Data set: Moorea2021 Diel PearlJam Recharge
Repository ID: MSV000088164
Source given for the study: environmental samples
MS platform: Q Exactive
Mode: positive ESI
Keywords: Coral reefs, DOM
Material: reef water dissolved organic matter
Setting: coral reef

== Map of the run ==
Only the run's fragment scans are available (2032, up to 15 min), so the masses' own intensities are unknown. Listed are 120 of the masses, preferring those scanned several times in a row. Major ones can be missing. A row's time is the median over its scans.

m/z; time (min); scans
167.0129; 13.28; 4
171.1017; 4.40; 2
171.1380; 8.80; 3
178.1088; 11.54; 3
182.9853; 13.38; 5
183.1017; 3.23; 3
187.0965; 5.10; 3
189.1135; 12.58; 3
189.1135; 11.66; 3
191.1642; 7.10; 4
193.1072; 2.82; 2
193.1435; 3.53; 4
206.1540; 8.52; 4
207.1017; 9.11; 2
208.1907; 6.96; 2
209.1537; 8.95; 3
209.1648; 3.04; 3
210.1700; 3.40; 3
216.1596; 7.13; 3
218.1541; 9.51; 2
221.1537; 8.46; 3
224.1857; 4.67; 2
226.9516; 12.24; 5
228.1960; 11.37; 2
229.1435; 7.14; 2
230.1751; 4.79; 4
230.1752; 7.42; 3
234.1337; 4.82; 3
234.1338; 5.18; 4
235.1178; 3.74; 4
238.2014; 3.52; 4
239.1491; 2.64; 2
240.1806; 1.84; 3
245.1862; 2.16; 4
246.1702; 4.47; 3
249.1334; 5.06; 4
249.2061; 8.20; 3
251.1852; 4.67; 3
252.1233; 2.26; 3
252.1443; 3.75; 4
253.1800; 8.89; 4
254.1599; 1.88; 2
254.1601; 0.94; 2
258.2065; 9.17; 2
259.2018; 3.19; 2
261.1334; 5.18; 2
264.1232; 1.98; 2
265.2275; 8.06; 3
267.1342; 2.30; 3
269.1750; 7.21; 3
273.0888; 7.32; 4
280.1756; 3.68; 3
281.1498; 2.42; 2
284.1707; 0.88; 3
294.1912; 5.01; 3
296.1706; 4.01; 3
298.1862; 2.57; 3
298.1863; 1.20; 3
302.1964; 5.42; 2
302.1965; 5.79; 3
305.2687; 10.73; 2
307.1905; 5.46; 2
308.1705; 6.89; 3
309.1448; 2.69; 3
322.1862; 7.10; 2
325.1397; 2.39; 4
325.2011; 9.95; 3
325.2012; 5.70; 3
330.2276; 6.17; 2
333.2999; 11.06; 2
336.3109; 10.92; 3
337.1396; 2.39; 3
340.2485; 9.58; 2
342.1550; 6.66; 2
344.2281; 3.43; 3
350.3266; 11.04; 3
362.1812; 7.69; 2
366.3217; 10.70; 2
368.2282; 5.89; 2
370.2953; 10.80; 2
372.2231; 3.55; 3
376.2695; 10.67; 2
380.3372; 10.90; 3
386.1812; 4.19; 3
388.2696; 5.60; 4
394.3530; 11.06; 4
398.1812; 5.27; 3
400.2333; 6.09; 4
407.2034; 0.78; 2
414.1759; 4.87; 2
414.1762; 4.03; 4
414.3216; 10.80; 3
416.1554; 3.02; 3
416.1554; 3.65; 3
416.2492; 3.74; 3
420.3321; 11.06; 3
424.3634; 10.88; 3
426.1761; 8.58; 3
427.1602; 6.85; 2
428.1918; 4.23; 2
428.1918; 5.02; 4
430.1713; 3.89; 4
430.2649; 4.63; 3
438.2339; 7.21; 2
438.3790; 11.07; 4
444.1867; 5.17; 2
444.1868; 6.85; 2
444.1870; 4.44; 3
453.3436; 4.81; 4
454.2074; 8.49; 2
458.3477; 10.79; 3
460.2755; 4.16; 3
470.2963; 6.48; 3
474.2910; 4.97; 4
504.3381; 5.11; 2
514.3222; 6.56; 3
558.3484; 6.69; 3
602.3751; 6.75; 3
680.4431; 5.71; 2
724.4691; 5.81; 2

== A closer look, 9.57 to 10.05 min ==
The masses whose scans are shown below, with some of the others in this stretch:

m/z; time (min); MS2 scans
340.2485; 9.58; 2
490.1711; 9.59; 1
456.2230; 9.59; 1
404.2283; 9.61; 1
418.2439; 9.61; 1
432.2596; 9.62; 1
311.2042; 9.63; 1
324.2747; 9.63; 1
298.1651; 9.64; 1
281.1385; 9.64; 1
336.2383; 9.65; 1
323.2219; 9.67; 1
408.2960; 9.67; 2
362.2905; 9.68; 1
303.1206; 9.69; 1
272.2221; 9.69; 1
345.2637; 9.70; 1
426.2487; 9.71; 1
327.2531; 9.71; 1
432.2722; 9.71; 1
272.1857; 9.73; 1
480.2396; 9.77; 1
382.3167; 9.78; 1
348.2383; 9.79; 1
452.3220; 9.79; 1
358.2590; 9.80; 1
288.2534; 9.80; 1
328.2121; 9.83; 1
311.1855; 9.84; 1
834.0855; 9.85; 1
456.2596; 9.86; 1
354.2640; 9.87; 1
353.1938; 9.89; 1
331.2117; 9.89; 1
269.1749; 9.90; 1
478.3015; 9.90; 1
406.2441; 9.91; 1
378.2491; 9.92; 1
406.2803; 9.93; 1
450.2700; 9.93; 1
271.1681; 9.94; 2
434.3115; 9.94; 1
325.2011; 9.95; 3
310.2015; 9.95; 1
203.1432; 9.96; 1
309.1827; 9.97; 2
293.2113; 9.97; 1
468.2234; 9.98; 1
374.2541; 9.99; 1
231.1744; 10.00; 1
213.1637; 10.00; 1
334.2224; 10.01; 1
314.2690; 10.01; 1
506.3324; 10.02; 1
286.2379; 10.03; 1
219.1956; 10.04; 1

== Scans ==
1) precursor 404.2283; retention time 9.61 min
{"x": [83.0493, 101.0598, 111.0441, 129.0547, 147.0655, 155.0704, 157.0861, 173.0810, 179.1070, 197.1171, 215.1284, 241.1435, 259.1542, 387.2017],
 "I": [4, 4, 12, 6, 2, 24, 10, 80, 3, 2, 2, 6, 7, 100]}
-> C19H34NO8+; most likely C19H30O8 as [M+NH4]+. No structure assigned. Likely class: Carboxylic acids and derivatives.
Candidates for C19H30O8 [M+NH4]+, with the chance of each: CC1(C)COC(=O)CCCCC(=O)OCCOC(=O)CCCCC(=O)OC1 (43%); something else (57%)
Peaks: 387.2017 C19H31O8+ (NH3 lost); 259.1542 C13H23O5+; 241.1435 C13H21O4+; 173.0810 C8H13O4+; 157.0861 C8H13O3+; 155.0704 C8H11O3+; 129.0547 C6H9O3+; 111.0441 C6H7O2+; 101.0598 C5H9O2+

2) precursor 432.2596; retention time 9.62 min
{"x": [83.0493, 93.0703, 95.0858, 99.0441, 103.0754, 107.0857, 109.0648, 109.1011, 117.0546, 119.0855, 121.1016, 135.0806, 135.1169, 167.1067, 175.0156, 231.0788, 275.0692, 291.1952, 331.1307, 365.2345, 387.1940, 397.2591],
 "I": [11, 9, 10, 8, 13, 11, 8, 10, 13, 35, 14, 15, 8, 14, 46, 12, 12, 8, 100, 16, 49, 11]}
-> Ion formula C21H38NO8+; adduct and structure open. A better scan would help confirm this. Some main peaks are unassigned, so the spectrum may be mixed.

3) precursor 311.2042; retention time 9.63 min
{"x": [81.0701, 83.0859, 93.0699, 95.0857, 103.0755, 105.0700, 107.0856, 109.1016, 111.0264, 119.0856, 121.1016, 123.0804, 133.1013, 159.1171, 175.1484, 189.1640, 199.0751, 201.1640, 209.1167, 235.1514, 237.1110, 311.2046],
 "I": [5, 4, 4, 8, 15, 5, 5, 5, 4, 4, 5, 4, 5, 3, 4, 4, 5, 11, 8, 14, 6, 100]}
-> Candidate ion formulas, none certain: C18H31O2S+ 0.70. Under C18H31O2S+: assigned product ions: 235.1514 C15H23S+, 201.1640 C15H21+, 189.1640 C14H21+, 175.1484 C13H19+, 159.1171 C12H15+, 133.1013 C10H13+, 123.0804 C8H11O+, 121.1016 C9H13+, 119.0856 C9H11+, 111.0264 C6H7S+, 109.1016 C8H13+, 107.0856 C8H11+, 105.0700 C8H9+, 103.0755 C5H11O2+, 95.0857 C7H11+, 93.0699 C7H9+, 83.0859 C6H11+, 81.0701 C6H9+.

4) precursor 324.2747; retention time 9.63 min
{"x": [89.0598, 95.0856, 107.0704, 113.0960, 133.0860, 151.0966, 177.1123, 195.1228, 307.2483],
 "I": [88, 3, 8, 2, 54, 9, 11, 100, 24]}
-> [M+NH4]+ of C16H34O5, probably CCCCCCCCOCCOCCOCCOCCO. Likely class: Organooxygen compounds.
Candidates for C16H34O5 [M+NH4]+, with the chance of each: CCCCCCCCOCCOCCOCCOCCO (72%); something else (28%)
Peaks: 307.2483 C16H35O5+ (NH3 lost); 195.1228 C8H19O5+ (piece *OCCOCCOCCOCCO); 177.1123 C8H17O4+ (piece *CCOCCOCCOCCO); 151.0966 C6H15O4+ (piece *OCCOCCOCCO); 133.0860 C6H13O3+ (piece *CCOCCOCCO); 107.0704 C4H11O3+ (piece *OCCOCCO); 89.0598 C4H9O2+ (piece *CCOCCO)

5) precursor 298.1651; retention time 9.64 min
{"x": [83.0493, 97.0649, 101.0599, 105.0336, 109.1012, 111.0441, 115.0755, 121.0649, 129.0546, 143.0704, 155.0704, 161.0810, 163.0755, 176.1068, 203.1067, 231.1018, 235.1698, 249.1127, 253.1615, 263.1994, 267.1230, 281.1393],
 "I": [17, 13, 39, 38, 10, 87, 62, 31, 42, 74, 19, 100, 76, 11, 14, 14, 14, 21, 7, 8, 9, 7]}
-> Ion formula C15H24NO5+; adduct and structure open.
Peaks: 281.1393 C15H21O5+ (NH3 lost); 267.1230 C14H19O5+ (CH5N lost); 249.1127 C14H17O4+; 231.1018 C14H15O3+; 203.1067 C13H15O2+; 176.1068 C11H14NO+; 163.0755 C10H11O2+; 161.0810 C7H13O4+; 155.0704 C8H11O3+; 143.0704 C7H11O3+; 129.0546 C6H9O3+; 121.0649 C8H9O+; 115.0755 C6H11O2+; 111.0441 C6H7O2+; 109.1012 C8H13+; 105.0336 C7H5O+; 101.0599 C5H9O2+; 97.0649 C6H9O+; 83.0493 C5H7O+

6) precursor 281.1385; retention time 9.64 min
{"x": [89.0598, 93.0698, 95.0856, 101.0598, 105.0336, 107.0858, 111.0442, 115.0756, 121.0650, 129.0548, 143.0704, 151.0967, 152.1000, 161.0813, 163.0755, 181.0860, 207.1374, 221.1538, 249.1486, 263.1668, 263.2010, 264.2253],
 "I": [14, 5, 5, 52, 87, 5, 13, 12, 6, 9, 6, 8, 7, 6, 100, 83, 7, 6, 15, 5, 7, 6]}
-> C15H21O5+; most likely C15H20O5 as [M+H]+. No structure assigned.
Peaks: 207.1374 C13H19O2+ (C2H2O3 lost); 181.0860 C10H13O3+; 163.0755 C10H11O2+; 161.0813 C7H13O4+; 151.0967 C6H15O4+; 143.0704 C7H11O3+; 129.0548 C6H9O3+; 121.0650 C8H9O+; 115.0756 C6H11O2+; 111.0442 C6H7O2+; 107.0858 C8H11+; 105.0336 C7H5O+; 101.0598 C5H9O2+; 95.0856 C7H11+; 93.0698 C7H9+; 89.0598 C4H9O2+

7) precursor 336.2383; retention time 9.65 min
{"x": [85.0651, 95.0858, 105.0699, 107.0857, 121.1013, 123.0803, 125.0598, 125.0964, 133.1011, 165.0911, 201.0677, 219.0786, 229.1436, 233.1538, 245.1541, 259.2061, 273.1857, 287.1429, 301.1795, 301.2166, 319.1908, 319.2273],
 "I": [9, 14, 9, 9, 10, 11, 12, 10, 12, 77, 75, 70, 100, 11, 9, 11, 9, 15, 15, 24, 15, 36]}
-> Ion formula C16H34NO6+; adduct and structure open. A better scan would help confirm this. Some main peaks are unassigned, so the spectrum may be mixed.

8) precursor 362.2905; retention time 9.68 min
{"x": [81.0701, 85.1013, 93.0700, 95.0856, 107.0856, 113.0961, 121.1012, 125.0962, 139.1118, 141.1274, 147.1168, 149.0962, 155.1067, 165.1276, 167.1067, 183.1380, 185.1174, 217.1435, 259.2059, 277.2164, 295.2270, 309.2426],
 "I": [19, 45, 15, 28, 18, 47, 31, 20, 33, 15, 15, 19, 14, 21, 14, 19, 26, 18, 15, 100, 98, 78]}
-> A weak lead: FA 18:1;O3 methyl ester, C19H36O5, [M+NH4]+.
Peaks: 309.2426 C19H33O3+ (2 H2O + NH3 lost); 295.2270 C18H31O3+; 277.2164 C18H29O2+; 259.2059 C18H27O+; 217.1435 C11H21O4+; 185.1174 C10H17O3+; 183.1380 C11H19O2+; 167.1067 C10H15O2+; 165.1276 C11H17O+; 155.1067 C9H15O2+; 149.0962 C10H13O+; 147.1168 C11H15+; 141.1274 C9H17O+; 139.1118 C9H15O+; 125.0962 C8H13O+; 121.1012 C9H13+; 113.0961 C7H13O+; 107.0856 C8H11+; 95.0856 C7H11+; 93.0700 C7H9+; 85.1013 C6H13+; 81.0701 C6H9+

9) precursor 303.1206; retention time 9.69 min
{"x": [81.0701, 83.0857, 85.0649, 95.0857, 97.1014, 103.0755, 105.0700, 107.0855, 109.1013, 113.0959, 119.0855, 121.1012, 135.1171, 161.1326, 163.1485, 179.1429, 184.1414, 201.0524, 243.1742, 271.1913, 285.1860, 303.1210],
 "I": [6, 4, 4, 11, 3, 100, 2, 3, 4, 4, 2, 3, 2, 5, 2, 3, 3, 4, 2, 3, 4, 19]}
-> Appears at about the same time as scan 6, and together they fit one molecule, C15H20O5, as [M+H]+ there and [M+Na]+ here. So this ion is probably C15H20NaO5+.
Peaks: 303.1210 C15H20NaO5+ (precursor); 201.0524 C10H10NaO3+; 161.1326 C12H17+; 109.1013 C8H13+; 103.0755 C5H11O2+; 95.0857 C7H11+; 81.0701 C6H9+

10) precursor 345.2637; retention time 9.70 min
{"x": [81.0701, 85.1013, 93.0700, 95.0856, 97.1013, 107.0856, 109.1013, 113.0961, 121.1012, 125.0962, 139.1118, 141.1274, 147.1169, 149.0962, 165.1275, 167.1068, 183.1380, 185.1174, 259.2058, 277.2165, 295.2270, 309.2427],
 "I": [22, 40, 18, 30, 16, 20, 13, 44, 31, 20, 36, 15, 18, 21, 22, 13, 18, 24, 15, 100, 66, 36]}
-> Appears at about the same time as scan 8, and the two masses fit one molecule, C19H36O5, as [M+NH4]+ there and [M+H]+ here. A weak lead: FA 18:1;O3 methyl ester, C19H36O5, [M+H]+.
Peaks: 309.2427 C19H33O3+ (2 H2O lost); 295.2270 C18H31O3+; 277.2165 C18H29O2+; 259.2058 C18H27O+; 185.1174 C10H17O3+; 183.1380 C11H19O2+; 167.1068 C10H15O2+; 165.1275 C11H17O+; 149.0962 C10H13O+; 147.1169 C11H15+; 141.1274 C9H17O+; 139.1118 C9H15O+; 125.0962 C8H13O+; 121.1012 C9H13+; 113.0961 C7H13O+; 109.1013 C8H13+; 107.0856 C8H11+; 97.1013 C7H13+; 95.0856 C7H11+; 93.0700 C7H9+; 85.1013 C6H13+; 81.0701 C6H9+

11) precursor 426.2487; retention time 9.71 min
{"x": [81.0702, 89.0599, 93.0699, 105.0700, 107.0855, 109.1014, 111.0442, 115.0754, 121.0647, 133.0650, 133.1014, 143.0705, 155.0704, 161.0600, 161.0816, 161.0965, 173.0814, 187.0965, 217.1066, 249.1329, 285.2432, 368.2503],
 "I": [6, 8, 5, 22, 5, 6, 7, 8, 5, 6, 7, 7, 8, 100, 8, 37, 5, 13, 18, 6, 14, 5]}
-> C22H36NO7+; most likely C22H32O7 as [M+NH4]+. No structure assigned.
Peaks: 285.2432 C17H33O3+; 249.1329 C11H21O6+; 217.1066 C10H17O5+; 187.0965 C9H15O4+; 173.0814 C8H13O4+; 161.0965 C11H13O+; 161.0816 C7H13O4+; 161.0600 C10H9O2+; 155.0704 C8H11O3+; 143.0705 C7H11O3+; 133.1014 C10H13+; 133.0650 C9H9O+; 121.0647 C8H9O+; 115.0754 C6H11O2+; 111.0442 C6H7O2+; 109.1014 C8H13+; 107.0855 C8H11+; 105.0700 C8H9+; 93.0699 C7H9+; 89.0599 C4H9O2+; 81.0702 C6H9+

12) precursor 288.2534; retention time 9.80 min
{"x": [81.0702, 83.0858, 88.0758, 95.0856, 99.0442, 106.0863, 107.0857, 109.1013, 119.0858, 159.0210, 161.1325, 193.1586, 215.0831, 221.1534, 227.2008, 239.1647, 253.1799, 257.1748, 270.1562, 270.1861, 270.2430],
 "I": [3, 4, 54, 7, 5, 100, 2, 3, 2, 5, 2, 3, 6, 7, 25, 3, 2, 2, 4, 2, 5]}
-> C16H34NO3+; most likely C16H33NO3 as [M+H]+. No structure assigned.
Candidates for C16H33NO3 [M+H]+, with the chance of each: Lauryl diethanolamide, CCCCCCCCCCCC(=O)N(CCO)CCO (49%); something else (51%)
Peaks: 270.2430 C16H32NO2+ (H2O lost); 227.2008 C14H27O2+ (C2H7NO lost); 106.0863 C4H12NO2+; 99.0442 C5H7O2+; 95.0856 C7H11+; 88.0758 C4H10NO+

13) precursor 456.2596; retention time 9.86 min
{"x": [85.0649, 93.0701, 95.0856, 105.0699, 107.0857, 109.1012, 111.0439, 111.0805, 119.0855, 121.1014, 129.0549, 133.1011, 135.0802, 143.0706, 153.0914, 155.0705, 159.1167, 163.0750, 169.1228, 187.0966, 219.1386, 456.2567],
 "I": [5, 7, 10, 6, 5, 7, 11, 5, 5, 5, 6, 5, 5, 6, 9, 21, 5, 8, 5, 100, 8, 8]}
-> Best ion formula, uncertain: C23H38NO8+.
Peaks: 456.2567 C23H38NO8+ (precursor); 219.1386 C14H19O2+; 187.0966 C9H15O4+; 169.1228 C10H17O2+; 163.0750 C10H11O2+; 159.1167 C12H15+; 155.0705 C8H11O3+; 153.0914 C9H13O2+; 143.0706 C7H11O3+; 135.0802 C9H11O+; 133.1011 C10H13+; 129.0549 C6H9O3+; 121.1014 C9H13+; 119.0855 C9H11+; 111.0805 C7H11O+; 111.0439 C6H7O2+; 109.1012 C8H13+; 107.0857 C8H11+; 105.0699 C8H9+; 95.0856 C7H11+; 93.0701 C7H9+; 85.0649 C5H9O+

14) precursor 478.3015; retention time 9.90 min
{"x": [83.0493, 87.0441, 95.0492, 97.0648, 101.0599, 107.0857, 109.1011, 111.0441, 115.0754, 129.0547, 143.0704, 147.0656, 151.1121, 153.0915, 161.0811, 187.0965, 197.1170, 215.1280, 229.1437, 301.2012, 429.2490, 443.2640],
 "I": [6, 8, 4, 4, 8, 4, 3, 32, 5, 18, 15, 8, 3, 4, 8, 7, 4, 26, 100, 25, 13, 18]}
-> C23H44NO9+; most likely C23H40O9 as [M+NH4]+. No structure assigned.
Peaks: 443.2640 C23H39O8+ (H2O + NH3 lost); 429.2490 C22H37O8+; 301.2012 C16H29O5+; 229.1437 C12H21O4+; 215.1280 C11H19O4+; 197.1170 C11H17O3+; 187.0965 C9H15O4+; 161.0811 C7H13O4+; 147.0656 C6H11O4+; 143.0704 C7H11O3+; 129.0547 C6H9O3+; 115.0754 C6H11O2+; 111.0441 C6H7O2+; 107.0857 C8H11+; 101.0599 C5H9O2+; 97.0648 C6H9O+; 87.0441 C4H7O2+; 83.0493 C5H7O+

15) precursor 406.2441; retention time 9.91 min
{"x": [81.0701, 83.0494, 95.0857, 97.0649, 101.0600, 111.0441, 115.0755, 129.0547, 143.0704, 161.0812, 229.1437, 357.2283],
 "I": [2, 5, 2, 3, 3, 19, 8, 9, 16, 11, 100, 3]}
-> C19H36NO8+; most likely C19H32O8 as [M+NH4]+. No structure assigned.
Peaks: 229.1437 C12H21O4+; 161.0812 C7H13O4+; 143.0704 C7H11O3+; 129.0547 C6H9O3+; 115.0755 C6H11O2+; 111.0441 C6H7O2+; 83.0494 C5H7O+

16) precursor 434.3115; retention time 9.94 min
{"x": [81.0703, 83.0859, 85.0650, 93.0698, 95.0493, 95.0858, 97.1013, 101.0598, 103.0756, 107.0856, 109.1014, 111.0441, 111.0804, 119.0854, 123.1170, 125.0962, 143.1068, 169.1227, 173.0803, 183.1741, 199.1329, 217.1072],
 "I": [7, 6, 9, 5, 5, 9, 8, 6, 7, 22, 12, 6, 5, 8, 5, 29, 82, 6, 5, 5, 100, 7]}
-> C22H44NO7+; most likely C22H40O7 as [M+NH4]+. No structure assigned.
Peaks: 217.1072 C10H17O5+; 199.1329 C11H19O3+; 183.1741 C12H23O+; 173.0803 C8H13O4+; 169.1227 C10H17O2+; 143.1068 C8H15O2+; 125.0962 C8H13O+; 123.1170 C9H15+; 119.0854 C9H11+; 111.0804 C7H11O+; 111.0441 C6H7O2+; 109.1014 C8H13+; 107.0856 C8H11+; 103.0756 C5H11O2+; 101.0598 C5H9O2+; 97.1013 C7H13+; 95.0858 C7H11+; 95.0493 C6H7O+; 93.0698 C7H9+; 85.0650 C5H9O+; 83.0859 C6H11+; 81.0703 C6H9+

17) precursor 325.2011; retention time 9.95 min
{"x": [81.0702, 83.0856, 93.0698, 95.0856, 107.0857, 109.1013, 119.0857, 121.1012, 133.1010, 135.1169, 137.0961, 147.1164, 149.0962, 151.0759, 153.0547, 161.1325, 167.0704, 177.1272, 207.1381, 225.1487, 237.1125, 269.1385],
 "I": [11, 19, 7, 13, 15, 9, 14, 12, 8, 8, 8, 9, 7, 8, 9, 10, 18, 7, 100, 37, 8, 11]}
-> C18H29O5+; most likely C18H28O5 as [M+H]+. No structure assigned.
Peaks: 269.1385 C14H21O5+ (C4H8 lost); 237.1125 C13H17O4+ (C5H12O lost); 225.1487 C13H21O3+; 207.1381 C13H19O2+; 177.1272 C12H17O+; 167.0704 C9H11O3+; 161.1325 C12H17+; 153.0547 C8H9O3+; 151.0759 C9H11O2+; 149.0962 C10H13O+; 147.1164 C11H15+; 137.0961 C9H13O+; 135.1169 C10H15+; 133.1010 C10H13+; 121.1012 C9H13+; 119.0857 C9H11+; 109.1013 C8H13+; 107.0857 C8H11+; 95.0856 C7H11+; 93.0698 C7H9+; 83.0856 C6H11+; 81.0702 C6H9+

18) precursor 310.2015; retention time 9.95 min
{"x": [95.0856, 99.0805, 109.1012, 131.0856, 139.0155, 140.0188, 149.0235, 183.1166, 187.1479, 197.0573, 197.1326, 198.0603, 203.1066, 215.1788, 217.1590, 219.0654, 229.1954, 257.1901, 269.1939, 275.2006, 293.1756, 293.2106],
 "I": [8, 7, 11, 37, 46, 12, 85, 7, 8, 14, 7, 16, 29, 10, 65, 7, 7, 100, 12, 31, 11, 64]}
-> C17H28NO4+; most likely C17H24O4 as [M+NH4]+. No structure assigned. Some main peaks are unassigned, so the spectrum may be mixed.

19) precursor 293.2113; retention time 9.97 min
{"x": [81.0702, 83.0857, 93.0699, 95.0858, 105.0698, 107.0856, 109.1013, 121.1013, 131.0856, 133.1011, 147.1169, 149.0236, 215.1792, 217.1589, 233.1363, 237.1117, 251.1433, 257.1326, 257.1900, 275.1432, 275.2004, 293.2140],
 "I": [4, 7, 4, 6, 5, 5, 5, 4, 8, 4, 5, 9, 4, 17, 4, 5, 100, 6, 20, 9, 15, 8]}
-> C18H29O3+; most likely C18H28O3 as [M+H]+. No structure assigned. Some main peaks are unassigned, so the spectrum may be mixed.

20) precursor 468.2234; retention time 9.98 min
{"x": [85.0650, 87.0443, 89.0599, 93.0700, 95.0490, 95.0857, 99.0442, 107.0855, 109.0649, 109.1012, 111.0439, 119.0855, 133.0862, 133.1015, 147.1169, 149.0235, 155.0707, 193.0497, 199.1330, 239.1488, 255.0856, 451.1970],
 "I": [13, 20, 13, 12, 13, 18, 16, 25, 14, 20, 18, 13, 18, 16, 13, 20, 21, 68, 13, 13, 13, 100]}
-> Best ion formula, uncertain: C23H34NO9+.
Peaks: 451.1970 C23H31O9+ (NH3 lost); 255.0856 C12H15O6+; 239.1488 C10H23O6+; 199.1330 C11H19O3+; 193.0497 C10H9O4+; 155.0707 C8H11O3+; 149.0235 C8H5O3+; 147.1169 C11H15+; 133.1015 C10H13+; 133.0862 C6H13O3+; 119.0855 C9H11+; 111.0439 C6H7O2+; 109.1012 C8H13+; 109.0649 C7H9O+; 107.0855 C8H11+; 99.0442 C5H7O2+; 95.0857 C7H11+; 95.0490 C6H7O+; 93.0700 C7H9+; 89.0599 C4H9O2+; 87.0443 C4H7O2+; 85.0650 C5H9O+

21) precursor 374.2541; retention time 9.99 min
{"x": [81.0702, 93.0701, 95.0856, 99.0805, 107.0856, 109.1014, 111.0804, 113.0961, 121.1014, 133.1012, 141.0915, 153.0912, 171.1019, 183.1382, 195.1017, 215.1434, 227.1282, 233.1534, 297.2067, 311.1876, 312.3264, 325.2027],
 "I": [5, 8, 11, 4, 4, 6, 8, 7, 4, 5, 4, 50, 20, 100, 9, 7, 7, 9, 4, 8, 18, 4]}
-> C19H36NO6+; most likely C19H32O6 as [M+NH4]+. No structure assigned.
Peaks: 297.2067 C17H29O4+ (C2H7NO2 lost); 227.1282 C12H19O4+; 195.1017 C11H15O3+; 183.1382 C11H19O2+; 171.1019 C9H15O3+; 153.0912 C9H13O2+; 141.0915 C8H13O2+; 133.1012 C10H13+; 121.1014 C9H13+; 113.0961 C7H13O+; 111.0804 C7H11O+; 109.1014 C8H13+; 107.0856 C8H11+; 99.0805 C6H11O+; 95.0856 C7H11+; 93.0701 C7H9+; 81.0702 C6H9+

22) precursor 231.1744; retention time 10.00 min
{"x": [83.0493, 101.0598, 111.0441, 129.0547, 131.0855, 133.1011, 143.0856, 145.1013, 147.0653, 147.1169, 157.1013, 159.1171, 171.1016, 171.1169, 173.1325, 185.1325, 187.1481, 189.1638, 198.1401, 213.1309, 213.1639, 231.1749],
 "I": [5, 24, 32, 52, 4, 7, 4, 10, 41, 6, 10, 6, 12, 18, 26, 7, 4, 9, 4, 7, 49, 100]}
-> Best ion formula, uncertain: C16H23O+.

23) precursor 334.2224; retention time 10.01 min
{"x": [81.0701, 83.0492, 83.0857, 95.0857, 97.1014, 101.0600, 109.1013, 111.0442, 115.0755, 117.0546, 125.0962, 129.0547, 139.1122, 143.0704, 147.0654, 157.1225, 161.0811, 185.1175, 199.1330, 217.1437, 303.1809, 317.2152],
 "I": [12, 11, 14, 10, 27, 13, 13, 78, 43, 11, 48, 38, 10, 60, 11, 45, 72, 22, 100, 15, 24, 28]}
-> C16H32NO6+; most likely C16H28O6 as [M+NH4]+. No structure assigned.
Peaks: 303.1809 C15H27O6+ (CH5N lost); 217.1437 C11H21O4+; 199.1330 C11H19O3+; 185.1175 C10H17O3+; 161.0811 C7H13O4+; 157.1225 C9H17O2+; 147.0654 C6H11O4+; 143.0704 C7H11O3+; 139.1122 C9H15O+; 129.0547 C6H9O3+; 125.0962 C8H13O+; 117.0546 C5H9O3+; 115.0755 C6H11O2+; 111.0442 C6H7O2+; 109.1013 C8H13+; 101.0600 C5H9O2+; 97.1014 C7H13+; 95.0857 C7H11+; 83.0857 C6H11+; 83.0492 C5H7O+; 81.0701 C6H9+

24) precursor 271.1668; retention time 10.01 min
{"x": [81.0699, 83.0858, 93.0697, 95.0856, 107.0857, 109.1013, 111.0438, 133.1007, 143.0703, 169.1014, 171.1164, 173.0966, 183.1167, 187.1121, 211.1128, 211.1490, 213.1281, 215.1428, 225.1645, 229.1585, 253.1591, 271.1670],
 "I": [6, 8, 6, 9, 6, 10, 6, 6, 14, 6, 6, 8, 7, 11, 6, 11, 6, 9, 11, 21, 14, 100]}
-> C16H24NaO2+; most likely C16H24O2 as [M+Na]+. No structure assigned. A better scan would help confirm this.
Peaks: 271.1670 C16H24NaO2+ (precursor); 229.1585 C16H21O+; 215.1428 C15H19O+; 211.1490 C16H19+; 187.1121 C13H15O+; 183.1167 C14H15+; 173.0966 C12H13O+; 171.1164 C13H15+; 169.1014 C13H13+; 133.1007 C10H13+; 111.0438 C6H7O2+; 109.1013 C8H13+; 107.0857 C8H11+; 95.0856 C7H11+; 93.0697 C7H9+; 83.0858 C6H11+; 81.0699 C6H9+

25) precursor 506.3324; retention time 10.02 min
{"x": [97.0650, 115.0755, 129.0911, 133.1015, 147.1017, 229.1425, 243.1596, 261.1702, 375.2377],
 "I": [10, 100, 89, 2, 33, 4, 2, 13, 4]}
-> Best ion formula, uncertain: C25H48NO9+.
Peaks: 375.2377 C19H35O7+; 261.1702 C13H25O5+; 147.1017 C7H15O3+; 129.0911 C7H13O2+; 115.0755 C6H11O2+; 97.0650 C6H9O+

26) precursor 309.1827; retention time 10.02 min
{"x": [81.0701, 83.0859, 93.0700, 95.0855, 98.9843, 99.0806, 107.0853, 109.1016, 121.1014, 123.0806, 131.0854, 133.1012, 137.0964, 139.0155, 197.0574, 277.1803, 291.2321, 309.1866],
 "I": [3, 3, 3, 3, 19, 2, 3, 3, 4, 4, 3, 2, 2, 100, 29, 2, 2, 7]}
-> Candidate ion formulas, none certain: C14H30O5P+ 0.51. Top candidate: [M+H]+ of C14H29O5P. Under C14H30O5P+: peaks explained: 197.0574 C6H14O5P+, 139.0155 C3H8O4P+, 98.9843 H4O4P+.

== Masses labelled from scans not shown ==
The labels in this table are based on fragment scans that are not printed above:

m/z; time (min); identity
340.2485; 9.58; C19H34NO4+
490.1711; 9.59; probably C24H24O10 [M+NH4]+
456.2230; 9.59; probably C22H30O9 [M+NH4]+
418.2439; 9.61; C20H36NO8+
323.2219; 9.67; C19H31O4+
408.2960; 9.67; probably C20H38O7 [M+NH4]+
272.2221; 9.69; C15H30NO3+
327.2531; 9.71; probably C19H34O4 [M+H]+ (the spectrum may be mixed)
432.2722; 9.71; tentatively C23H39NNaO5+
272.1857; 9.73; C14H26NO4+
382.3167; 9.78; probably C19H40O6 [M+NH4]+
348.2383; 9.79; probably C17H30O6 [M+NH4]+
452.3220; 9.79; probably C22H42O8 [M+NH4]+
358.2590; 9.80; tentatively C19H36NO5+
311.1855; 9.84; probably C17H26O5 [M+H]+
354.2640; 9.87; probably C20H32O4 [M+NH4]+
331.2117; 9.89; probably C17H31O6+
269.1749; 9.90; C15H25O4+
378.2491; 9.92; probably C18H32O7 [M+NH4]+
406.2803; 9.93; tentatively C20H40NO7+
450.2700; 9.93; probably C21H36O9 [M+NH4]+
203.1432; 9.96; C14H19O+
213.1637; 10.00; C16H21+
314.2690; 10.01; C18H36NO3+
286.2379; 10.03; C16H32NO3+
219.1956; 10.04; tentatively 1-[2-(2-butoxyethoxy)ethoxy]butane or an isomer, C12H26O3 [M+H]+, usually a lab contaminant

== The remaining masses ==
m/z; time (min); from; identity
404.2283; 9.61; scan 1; probably C19H30O8 [M+NH4]+
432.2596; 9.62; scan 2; probably C21H38NO8+ (the spectrum may be mixed)
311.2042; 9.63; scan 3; unknown
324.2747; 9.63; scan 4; likely CCCCCCCCOCCOCCOCCOCCO, C16H34O5 [M+NH4]+, usually a lab contaminant
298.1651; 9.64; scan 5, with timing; probably [M+NH4]+ of the molecule that gives 281.1385 (C15H20O5)
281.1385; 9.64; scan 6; probably C15H20O5 [M+H]+
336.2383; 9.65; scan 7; probably C16H34NO6+ (the spectrum may be mixed)
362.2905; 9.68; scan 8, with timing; probably [M+NH4]+ of the molecule that gives 345.2637 (tentatively FA 18:1;O3 methyl ester)
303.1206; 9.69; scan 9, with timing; probably [M+Na]+ of the molecule that gives 281.1385 (C15H20O5)
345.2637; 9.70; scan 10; tentatively FA 18:1;O3 methyl ester, C19H36O5 [M+H]+
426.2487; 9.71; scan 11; probably C22H32O7 [M+NH4]+
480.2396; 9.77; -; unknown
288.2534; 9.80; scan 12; probably C16H33NO3 [M+H]+
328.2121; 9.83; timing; probably [M+NH4]+ of the molecule that gives 311.1855 (C17H26O5)
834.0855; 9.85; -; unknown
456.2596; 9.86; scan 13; tentatively C23H38NO8+
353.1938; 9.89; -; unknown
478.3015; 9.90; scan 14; probably C23H40O9 [M+NH4]+
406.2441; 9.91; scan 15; probably C19H32O8 [M+NH4]+
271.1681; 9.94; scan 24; probably C16H24O2 [M+Na]+
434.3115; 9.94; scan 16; probably C22H40O7 [M+NH4]+
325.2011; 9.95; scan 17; probably C18H28O5 [M+H]+
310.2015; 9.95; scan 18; probably C17H24O4 [M+NH4]+ (the spectrum may be mixed)
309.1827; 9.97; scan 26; unknown
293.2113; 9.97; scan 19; probably C18H28O3 [M+H]+ (the spectrum may be mixed)
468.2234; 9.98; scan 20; tentatively C23H34NO9+
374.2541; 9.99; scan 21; probably C19H32O6 [M+NH4]+
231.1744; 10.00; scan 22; tentatively C16H23O+
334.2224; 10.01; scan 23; probably C16H28O6 [M+NH4]+
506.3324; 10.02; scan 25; tentatively C25H48NO9+

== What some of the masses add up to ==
- At 9.64 min, 3 masses probably come from one molecule, C15H20O5: 281.1385 [M+H]+, 303.1206 [M+Na]+ and 298.1651 [M+NH4]+.
- At 9.70 min, 2 masses probably come from one molecule, tentatively FA 18:1;O3 methyl ester (C19H36O5): 345.2637 [M+H]+ and 362.2905 [M+NH4]+.
- At 9.84 min, 2 masses probably come from one molecule, C17H26O5: 311.1855 [M+H]+ and 328.2121 [M+NH4]+.